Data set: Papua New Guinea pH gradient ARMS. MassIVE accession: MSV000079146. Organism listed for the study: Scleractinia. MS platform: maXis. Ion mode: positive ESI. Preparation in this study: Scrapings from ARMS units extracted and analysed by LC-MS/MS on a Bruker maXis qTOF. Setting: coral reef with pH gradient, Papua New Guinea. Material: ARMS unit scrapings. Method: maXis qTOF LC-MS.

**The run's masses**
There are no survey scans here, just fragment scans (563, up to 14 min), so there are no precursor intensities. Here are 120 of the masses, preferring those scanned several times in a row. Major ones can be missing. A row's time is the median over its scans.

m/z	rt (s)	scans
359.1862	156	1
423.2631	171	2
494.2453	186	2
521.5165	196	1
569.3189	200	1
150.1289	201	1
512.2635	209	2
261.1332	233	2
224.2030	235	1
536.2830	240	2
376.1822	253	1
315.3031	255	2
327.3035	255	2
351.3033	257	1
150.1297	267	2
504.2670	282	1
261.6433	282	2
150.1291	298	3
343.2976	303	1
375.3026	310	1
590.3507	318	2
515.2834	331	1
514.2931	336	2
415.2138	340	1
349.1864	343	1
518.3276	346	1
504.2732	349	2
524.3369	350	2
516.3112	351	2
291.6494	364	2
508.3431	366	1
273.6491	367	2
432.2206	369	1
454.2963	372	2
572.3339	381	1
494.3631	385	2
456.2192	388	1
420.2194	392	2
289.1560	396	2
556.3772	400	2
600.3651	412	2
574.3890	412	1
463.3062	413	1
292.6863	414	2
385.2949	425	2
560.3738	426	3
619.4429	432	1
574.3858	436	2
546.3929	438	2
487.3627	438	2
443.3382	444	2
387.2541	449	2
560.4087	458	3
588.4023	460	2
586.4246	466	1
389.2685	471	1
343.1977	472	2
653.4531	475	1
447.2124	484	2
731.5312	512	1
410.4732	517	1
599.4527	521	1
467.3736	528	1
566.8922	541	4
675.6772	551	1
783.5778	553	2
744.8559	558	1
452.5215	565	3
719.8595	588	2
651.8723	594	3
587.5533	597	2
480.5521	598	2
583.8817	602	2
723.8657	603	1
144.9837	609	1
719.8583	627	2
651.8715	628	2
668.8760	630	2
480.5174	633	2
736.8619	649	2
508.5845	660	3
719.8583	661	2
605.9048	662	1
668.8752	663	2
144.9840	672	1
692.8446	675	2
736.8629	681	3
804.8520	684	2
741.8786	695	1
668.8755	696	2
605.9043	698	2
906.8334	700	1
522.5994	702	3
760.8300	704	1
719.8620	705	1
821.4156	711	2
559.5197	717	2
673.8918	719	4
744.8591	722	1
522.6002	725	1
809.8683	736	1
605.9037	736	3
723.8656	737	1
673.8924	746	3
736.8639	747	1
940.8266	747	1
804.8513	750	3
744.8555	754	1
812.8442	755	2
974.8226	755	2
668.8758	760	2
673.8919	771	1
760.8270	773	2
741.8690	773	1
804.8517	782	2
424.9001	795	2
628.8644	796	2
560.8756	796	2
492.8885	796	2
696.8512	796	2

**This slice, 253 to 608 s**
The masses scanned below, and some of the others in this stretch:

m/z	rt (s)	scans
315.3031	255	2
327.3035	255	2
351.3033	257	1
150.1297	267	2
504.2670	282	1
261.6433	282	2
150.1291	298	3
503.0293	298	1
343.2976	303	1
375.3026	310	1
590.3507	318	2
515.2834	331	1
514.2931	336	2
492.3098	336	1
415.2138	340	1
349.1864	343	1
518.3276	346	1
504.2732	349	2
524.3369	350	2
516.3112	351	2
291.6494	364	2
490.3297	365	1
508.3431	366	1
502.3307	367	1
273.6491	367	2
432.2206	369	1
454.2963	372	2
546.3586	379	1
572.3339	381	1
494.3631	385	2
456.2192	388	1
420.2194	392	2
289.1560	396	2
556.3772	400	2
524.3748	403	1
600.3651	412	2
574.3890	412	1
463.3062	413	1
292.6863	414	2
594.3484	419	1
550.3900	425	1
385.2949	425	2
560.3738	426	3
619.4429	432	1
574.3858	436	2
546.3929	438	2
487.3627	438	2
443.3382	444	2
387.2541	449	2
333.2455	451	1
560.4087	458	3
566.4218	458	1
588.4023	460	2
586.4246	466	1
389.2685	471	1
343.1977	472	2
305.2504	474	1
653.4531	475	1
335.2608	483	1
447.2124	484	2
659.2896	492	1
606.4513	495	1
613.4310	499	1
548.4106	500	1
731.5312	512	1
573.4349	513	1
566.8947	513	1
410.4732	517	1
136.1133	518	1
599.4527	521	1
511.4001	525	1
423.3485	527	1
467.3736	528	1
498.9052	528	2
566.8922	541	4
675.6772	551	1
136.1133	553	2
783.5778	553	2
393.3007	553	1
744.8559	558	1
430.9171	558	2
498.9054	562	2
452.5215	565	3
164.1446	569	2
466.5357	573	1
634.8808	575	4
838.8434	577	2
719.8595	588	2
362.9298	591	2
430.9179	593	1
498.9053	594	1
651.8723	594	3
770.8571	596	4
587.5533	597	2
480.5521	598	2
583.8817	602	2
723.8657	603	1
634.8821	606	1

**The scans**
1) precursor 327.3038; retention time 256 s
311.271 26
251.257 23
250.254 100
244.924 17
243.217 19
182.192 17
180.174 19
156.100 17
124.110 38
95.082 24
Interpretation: Tentative composition C19H39N2O2+. A better scan would help confirm this. Confidence 0.70.
Peak formulas, by exact mass:
- 124.110 C8H14N+
- 180.174 C12H22N+ (loss of C7H17NO2)
- 182.192 C12H24N+ (loss of C7H15NO2)
- 250.254 C17H32N+ (loss of C2H7NO2)
- 311.271 C18H35N2O2+ (loss of CH4)

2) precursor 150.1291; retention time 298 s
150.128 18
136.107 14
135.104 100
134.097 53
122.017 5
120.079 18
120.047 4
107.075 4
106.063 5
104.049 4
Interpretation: Tentative composition C10H16N+. A better scan would help confirm this. Confidence 0.70.
Peak formulas, by exact mass:
- 106.063 C7H8N+ (loss of C3H8)
- 120.079 C8H10N+ (loss of C2H6)
- 134.097 C9H12N+ (loss of CH4)
- 150.128 C10H16N+ precursor

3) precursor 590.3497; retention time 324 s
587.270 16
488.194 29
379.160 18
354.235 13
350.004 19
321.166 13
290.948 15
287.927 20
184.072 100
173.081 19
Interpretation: Tentative composition C29H53NO9P+. A better scan would help confirm this. Confidence 0.77.
Peak formulas, by exact mass:
- 173.081 C8H13O4+
- 184.072 C5H15NO4P+
- 354.235 C16H37NO5P+

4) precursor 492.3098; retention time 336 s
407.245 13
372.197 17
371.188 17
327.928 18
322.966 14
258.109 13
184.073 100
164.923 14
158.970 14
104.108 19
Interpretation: Probably LPC 16:2, C24H46NO7P, as [M+H]+. Confidence 0.75.
Peak formulas, by exact mass:
- 104.108 C5H14NO+
- 158.970 CH4O7P+

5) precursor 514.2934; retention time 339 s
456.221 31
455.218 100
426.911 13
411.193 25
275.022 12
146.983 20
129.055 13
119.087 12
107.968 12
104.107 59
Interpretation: Comes out with scan 4, and the two masses fit one molecule, C24H46NO7P, as [M+H]+ there and [M+Na]+ here. Tentatively the lipid LPC 16:2 (C24H46NO7P, [M+Na]+). A better scan would help confirm this. Confidence 0.67.
Peak formulas, by exact mass:
- 104.107 C5H14NO+
- 129.055 C6H9O3+
- 146.983 C4H4O4P+
- 455.218 C21H37NaO7P+ (loss of C3H9N)

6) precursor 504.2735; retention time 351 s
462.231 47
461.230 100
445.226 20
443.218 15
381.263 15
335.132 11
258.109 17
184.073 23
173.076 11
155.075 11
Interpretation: Tentative composition C22H44NNaO8P+. A better scan would help confirm this. Confidence 0.76.
Peak formulas, by exact mass:
- 443.218 C20H37NaO7P+ (loss of C2H7NO)
- 445.226 C20H39NaO7P+ (loss of C2H5NO)
- 461.230 C20H39NaO8P+ (loss of C2H5N)

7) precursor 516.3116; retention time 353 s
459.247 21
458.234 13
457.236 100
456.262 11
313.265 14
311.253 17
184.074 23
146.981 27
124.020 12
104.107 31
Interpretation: Tentatively the lipid LPC 18:4 (C26H46NO7P, [M+H]+). A better scan would help confirm this. Confidence 0.65.
Peak formulas, by exact mass:
- 104.107 C5H14NO+
- 457.236 C23H38O7P+ (loss of C3H9N)
- 458.234 C22H37NO7P+ (loss of C4H10)
- 459.247 C23H40O7P+ (loss of C3H7N)

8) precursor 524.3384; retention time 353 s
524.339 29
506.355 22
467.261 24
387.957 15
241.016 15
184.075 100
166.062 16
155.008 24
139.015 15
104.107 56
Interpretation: Tentative composition C25H51NO8P+. A better scan would help confirm this. Confidence 0.74.
Peak formulas, by exact mass:
- 104.107 C5H14NO+
- 139.015 C3H8O4P+
- 166.062 C5H13NO3P+
- 524.339 C25H51NO8P+ precursor

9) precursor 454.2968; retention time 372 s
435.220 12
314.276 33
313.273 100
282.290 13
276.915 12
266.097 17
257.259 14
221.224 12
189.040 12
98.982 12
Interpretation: Tentative composition C21H45NO7P+.

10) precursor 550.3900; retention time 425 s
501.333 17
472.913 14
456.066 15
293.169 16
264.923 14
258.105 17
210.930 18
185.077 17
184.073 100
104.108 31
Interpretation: Probably LPC 20:1, C28H56NO7P, as [M+H]+. Confidence 0.75.
Peak formulas, by exact mass:
- 104.108 C5H14NO+
- 501.333 C27H50O6P+

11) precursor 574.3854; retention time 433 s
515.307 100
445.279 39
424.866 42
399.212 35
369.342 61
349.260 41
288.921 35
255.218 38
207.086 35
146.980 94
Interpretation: The ion is C28H58NNaO7P+. A better scan would help confirm this.

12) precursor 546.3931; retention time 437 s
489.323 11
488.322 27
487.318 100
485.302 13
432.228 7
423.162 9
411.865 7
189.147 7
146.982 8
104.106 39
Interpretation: C27H58NNaO6P+; most likely C27H58NO6P as [M+Na]+. No structure assigned. Confidence 0.72.
Peak formulas, by exact mass:
- 104.106 C5H14NO+
- 189.147 C10H21O3+
- 487.318 C24H49NaO6P+ (loss of C3H9N)
Possible structures for C27H58NO6P [M+Na]+ (probability):
- Edelfosine, CCCCCCCCCCCCCCCCCCOCC(COP(=O)([O-])OCC[N+](C)(C)C)OC, p=0.46
- other, p=0.54

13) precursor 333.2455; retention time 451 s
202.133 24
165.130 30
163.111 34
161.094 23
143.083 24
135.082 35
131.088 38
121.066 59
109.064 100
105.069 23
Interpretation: Tentative composition C21H33O3+.

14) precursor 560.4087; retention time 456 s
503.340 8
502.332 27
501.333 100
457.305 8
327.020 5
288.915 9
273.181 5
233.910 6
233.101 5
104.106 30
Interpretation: Probably LPC O-20:0, C28H60NO6P, as [M+Na]+. A better scan would help confirm this. Confidence 0.73.
Peak formulas, by exact mass:
- 104.106 C5H14NO+
- 457.305 C23H47NaO5P+ (loss of C5H13NO)
- 501.333 C25H51NaO6P+ (loss of C3H9N)
- 503.340 C25H53NaO6P+ (loss of C3H7N)

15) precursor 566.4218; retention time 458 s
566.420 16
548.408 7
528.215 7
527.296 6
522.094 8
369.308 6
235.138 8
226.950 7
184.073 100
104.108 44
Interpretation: Tentatively the lipid LPC 21:0 (C29H60NO7P, [M+H]+). Confidence 0.58.
Peak formulas, by exact mass:
- 104.108 C5H14NO+
- 548.408 C29H59NO6P+ (loss of H2O)
- 566.420 C29H61NO7P+ precursor

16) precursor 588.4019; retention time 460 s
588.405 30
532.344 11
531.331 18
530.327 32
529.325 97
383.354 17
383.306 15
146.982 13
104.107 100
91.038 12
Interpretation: Elutes with scan 15, and together they fit one molecule, C29H60NO7P, as [M+H]+ there and [M+Na]+ here. Tentatively the lipid LPC 21:0 (C29H60NO7P, [M+Na]+). Confidence 0.55.
Peak formulas, by exact mass:
- 91.038 C3H7O3+
- 104.107 C5H14NO+
- 529.325 C26H51NaO7P+ (loss of C3H9N)
- 588.405 C29H60NNaO7P+ precursor

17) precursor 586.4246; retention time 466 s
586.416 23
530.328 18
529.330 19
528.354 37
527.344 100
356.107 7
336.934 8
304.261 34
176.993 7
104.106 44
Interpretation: Tentatively the lipid LPC O-22:1 (C30H62NO6P, [M+Na]+). Another ion of the same compound would help confirm this. Confidence 0.63.
Peak formulas, by exact mass:
- 104.106 C5H14NO+
- 527.344 C27H53NaO6P+ (loss of C3H9N)
- 586.416 C30H62NNaO6P+ precursor

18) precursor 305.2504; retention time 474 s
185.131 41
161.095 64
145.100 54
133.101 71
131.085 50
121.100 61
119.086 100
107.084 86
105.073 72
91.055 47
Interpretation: Tentative composition C20H33O2+. Confidence 0.87.
Peak formulas, by exact mass:
- 91.055 C7H7+
- 107.084 C8H11+ (loss of C12H22O2)
- 119.086 C9H11+ (loss of C11H22O2)
- 121.100 C9H13+ (loss of C11H20O2)
- 131.085 C10H11+ (loss of C10H22O2)
- 133.101 C10H13+ (loss of C10H20O2)
- 145.100 C11H13+ (loss of C9H20O2)
- 161.095 C11H13O+ (loss of C9H20O)

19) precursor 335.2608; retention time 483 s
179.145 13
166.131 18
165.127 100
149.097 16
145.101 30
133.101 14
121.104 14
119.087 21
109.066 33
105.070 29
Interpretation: Tentative composition C21H35O3+. Confidence 0.59.
Peak formulas, by exact mass:
- 105.070 C8H9+
- 109.066 C7H9O+
- 119.087 C9H11+
- 133.101 C10H13+
- 145.101 C11H13+ (loss of C10H22O3)
- 149.097 C10H13O+ (loss of C11H22O2)
- 165.127 C11H17O+ (loss of C10H18O2)

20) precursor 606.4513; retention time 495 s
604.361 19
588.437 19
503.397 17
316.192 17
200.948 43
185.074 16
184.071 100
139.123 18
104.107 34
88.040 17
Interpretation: C32H65NO7P+; most likely C32H64NO7P as [M+H]+. No structure assigned.

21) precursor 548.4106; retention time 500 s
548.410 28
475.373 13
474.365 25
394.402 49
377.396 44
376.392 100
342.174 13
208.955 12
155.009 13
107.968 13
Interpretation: Probably LPE O-24:2, C29H58NO6P, as [M+H]+. A better scan would help confirm this. Confidence 0.72.
Peak formulas, by exact mass:
- 155.009 C3H8O5P+
- 376.392 C26H50N+ (loss of C3H9O6P)
- 394.402 C26H52NO+ (loss of C3H7O5P)
- 474.365 C26H53NO4P+ (loss of C3H6O2)
- 548.410 C29H59NO6P+ precursor

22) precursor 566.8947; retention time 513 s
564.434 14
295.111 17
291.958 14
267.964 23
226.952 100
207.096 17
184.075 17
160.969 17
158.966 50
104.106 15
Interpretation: Likely salt cluster ion: C8O8F12Na5+. A better scan would help confirm this. Confidence 0.73.

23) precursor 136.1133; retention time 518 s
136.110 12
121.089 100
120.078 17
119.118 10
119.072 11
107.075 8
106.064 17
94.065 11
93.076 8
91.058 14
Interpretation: Tentative composition C9H14N+. A better scan would help confirm this. Confidence 0.81.
Peak formulas, by exact mass:
- 94.065 C6H8N+ (loss of C3H6)
- 106.064 C7H8N+ (loss of C2H6)
- 136.110 C9H14N+ precursor

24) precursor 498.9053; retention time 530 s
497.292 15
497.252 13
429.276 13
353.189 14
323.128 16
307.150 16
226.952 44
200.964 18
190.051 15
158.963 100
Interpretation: Likely salt cluster ion. A better scan would help confirm this. Confidence 0.78.

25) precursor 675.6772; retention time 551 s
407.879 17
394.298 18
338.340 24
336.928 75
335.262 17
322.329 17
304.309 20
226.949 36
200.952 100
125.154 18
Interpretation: Tentative composition C44H87N2O2+. Another ion of the same compound would help confirm this. Some main peaks are unassigned, so the spectrum may be mixed.

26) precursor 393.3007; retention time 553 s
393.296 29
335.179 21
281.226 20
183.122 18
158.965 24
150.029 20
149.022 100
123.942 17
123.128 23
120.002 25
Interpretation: The ion is C22H42NaO4+. A better scan would help confirm this.

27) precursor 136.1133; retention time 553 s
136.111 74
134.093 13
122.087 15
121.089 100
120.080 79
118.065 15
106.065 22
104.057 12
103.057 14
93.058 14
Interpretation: The ion is C9H14N+. A better scan would help confirm this. Confidence 0.92.
Peak formulas, by exact mass:
- 106.065 C7H8N+ (loss of C2H6)
- 120.080 C8H10N+ (loss of CH4)
- 136.111 C9H14N+ precursor

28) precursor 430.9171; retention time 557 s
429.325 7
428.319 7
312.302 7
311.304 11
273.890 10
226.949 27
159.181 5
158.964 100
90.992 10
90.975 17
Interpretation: Likely salt cluster ion. Confidence 0.80.

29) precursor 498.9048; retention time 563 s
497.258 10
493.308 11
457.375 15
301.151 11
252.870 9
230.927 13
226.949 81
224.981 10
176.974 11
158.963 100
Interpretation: Likely salt cluster ion. Confidence 0.80.

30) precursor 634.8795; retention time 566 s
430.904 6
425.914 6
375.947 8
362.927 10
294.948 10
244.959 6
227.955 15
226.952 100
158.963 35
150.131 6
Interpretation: Likely salt cluster ion. A better scan would help confirm this. Confidence 0.78.

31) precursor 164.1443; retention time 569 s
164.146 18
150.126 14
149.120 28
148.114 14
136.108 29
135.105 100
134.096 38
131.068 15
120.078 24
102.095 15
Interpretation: C11H18N+; most likely C11H17N as [M+H]+. No structure assigned. A better scan would help confirm this. Confidence 0.74.
Peak formulas, by exact mass:
- 134.096 C9H12N+ (loss of C2H6)
- 150.126 C10H16N+ (loss of CH2)

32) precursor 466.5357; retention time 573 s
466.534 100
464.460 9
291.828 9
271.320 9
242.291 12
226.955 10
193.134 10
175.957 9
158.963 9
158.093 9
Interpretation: Tentative composition C32H68N+. A better scan would help confirm this.

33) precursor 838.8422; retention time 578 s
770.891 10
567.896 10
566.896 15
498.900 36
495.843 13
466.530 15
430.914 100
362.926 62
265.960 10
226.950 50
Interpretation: Likely salt cluster ion. A better scan would help confirm this. Confidence 0.66.

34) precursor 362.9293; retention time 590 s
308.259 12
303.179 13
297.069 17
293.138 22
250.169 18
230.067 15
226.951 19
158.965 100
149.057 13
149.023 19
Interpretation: Likely salt cluster ion. A better scan would help confirm this. Confidence 0.76.

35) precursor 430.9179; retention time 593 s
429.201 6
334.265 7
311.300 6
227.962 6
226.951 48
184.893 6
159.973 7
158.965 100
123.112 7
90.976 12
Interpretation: Likely salt cluster ion. Confidence 0.80.

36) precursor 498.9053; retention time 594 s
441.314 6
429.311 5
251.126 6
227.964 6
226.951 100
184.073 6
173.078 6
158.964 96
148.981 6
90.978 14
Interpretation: Likely salt cluster ion. Confidence 0.80.

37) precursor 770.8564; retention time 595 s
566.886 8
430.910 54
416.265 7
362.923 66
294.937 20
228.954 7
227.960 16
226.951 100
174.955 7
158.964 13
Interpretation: Likely salt cluster ion. A better scan would help confirm this. Confidence 0.88.

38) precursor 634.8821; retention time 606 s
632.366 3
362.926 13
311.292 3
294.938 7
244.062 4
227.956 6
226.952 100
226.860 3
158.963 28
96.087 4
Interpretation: Likely inorganic or metal-containing ion. Confidence 0.80.

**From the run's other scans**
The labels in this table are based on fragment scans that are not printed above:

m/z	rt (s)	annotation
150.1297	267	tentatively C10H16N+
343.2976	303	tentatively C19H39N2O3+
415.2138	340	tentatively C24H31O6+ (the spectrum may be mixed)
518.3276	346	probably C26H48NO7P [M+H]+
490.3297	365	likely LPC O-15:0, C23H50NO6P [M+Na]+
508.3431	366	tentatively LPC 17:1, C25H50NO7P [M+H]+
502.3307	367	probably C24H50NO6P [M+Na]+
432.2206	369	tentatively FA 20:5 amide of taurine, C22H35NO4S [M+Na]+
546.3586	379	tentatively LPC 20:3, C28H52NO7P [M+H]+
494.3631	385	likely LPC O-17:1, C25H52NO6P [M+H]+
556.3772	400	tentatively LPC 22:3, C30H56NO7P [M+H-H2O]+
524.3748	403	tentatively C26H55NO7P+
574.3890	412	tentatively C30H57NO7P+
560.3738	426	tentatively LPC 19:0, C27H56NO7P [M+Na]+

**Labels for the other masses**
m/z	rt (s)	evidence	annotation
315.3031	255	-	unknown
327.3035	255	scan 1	tentatively C19H39N2O2+
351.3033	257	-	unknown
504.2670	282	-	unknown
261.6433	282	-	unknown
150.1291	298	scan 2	tentatively C10H16N+
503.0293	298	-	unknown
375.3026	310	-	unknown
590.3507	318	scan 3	tentatively C29H53NO9P+
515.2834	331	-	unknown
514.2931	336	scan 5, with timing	probably [M+Na]+ of the molecule that gives 492.3098 (likely LPC 16:2)
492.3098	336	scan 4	likely LPC 16:2, C24H46NO7P [M+H]+
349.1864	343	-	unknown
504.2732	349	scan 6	tentatively C22H44NNaO8P+
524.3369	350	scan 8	tentatively C25H51NO8P+
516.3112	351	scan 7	tentatively LPC 18:4, C26H46NO7P [M+H]+
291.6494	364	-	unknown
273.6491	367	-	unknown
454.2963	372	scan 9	tentatively C21H45NO7P+
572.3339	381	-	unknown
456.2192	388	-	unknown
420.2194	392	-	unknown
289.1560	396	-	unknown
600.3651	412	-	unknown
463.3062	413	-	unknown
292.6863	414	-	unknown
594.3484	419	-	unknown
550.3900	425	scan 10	likely LPC 20:1, C28H56NO7P [M+H]+
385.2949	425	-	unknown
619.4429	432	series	probably a PEG-type polymer or detergent, in a series 44.026 Da apart in neutral mass
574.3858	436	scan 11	probably C28H58NNaO7P+
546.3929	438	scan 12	probably C27H58NO6P [M+Na]+
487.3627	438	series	probably a PEG-type polymer or detergent, in a series 44.026 Da apart in neutral mass
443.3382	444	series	probably a PEG-type polymer or detergent, in a series 44.026 Da apart in neutral mass
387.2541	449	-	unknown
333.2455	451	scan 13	tentatively C21H33O3+
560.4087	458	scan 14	likely LPC O-20:0, C28H60NO6P [M+Na]+
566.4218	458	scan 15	tentatively LPC 21:0, C29H60NO7P [M+H]+
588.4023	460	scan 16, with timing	probably [M+Na]+ of the molecule that gives 566.4218 (tentatively LPC 21:0)
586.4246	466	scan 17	tentatively LPC O-22:1, C30H62NO6P [M+Na]+
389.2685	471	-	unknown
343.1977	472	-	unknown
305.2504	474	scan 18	tentatively C20H33O2+
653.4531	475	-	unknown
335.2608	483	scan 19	tentatively C21H35O3+
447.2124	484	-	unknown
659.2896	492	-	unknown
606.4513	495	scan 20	probably C32H64NO7P [M+H]+
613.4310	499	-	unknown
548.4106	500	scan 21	likely LPE O-24:2, C29H58NO6P [M+H]+
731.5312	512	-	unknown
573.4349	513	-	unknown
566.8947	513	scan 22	probably a salt cluster ion
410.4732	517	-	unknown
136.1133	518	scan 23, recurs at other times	tentatively C9H14N+ (perhaps background, or a peak's tail)
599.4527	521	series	probably a PEG-type polymer or detergent, in a series 44.026 Da apart in neutral mass
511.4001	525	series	probably a PEG-type polymer or detergent, in a series 44.026 Da apart in neutral mass
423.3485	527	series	probably a PEG-type polymer or detergent, in a series 44.026 Da apart in neutral mass
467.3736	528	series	probably a PEG-type polymer or detergent, in a series 44.026 Da apart in neutral mass
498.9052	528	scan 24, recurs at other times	probably a salt cluster ion (perhaps background, or a peak's tail)
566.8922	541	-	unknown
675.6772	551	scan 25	tentatively C44H87N2O2+ (the spectrum may be mixed)
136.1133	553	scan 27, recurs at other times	probably C9H14N+ (perhaps background, or a peak's tail)
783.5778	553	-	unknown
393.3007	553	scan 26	probably C22H42NaO4+
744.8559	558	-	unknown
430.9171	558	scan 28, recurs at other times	probably a salt cluster ion (perhaps background, or a peak's tail)
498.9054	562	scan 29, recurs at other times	probably a salt cluster ion (perhaps background, or a peak's tail)
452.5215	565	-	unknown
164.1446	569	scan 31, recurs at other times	probably C11H17N [M+H]+ (perhaps background, or a peak's tail)
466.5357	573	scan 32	tentatively C32H68N+
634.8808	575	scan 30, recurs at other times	probably a salt cluster ion (perhaps background, or a peak's tail)
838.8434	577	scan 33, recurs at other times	probably a salt cluster ion (perhaps background, or a peak's tail)
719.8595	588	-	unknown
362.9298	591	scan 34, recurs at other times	probably a salt cluster ion (perhaps background, or a peak's tail)
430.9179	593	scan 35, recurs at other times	probably a salt cluster ion (perhaps background, or a peak's tail)
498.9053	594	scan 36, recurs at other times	probably a salt cluster ion (perhaps background, or a peak's tail)
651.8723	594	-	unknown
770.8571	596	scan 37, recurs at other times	probably a salt cluster ion (perhaps background, or a peak's tail)
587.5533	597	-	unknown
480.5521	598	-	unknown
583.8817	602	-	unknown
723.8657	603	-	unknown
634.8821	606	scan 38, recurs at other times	probably an inorganic or metal-containing ion (perhaps background, or a peak's tail)

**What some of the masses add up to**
- At 336 s, 2 masses probably come from one molecule, likely LPC 16:2 (C24H46NO7P): 492.3098 [M+H]+ and 514.2931 [M+Na]+.
- At 458 s, 2 masses probably come from one molecule, tentatively LPC 21:0 (C29H60NO7P): 566.4218 [M+H]+ and 588.4023 [M+Na]+.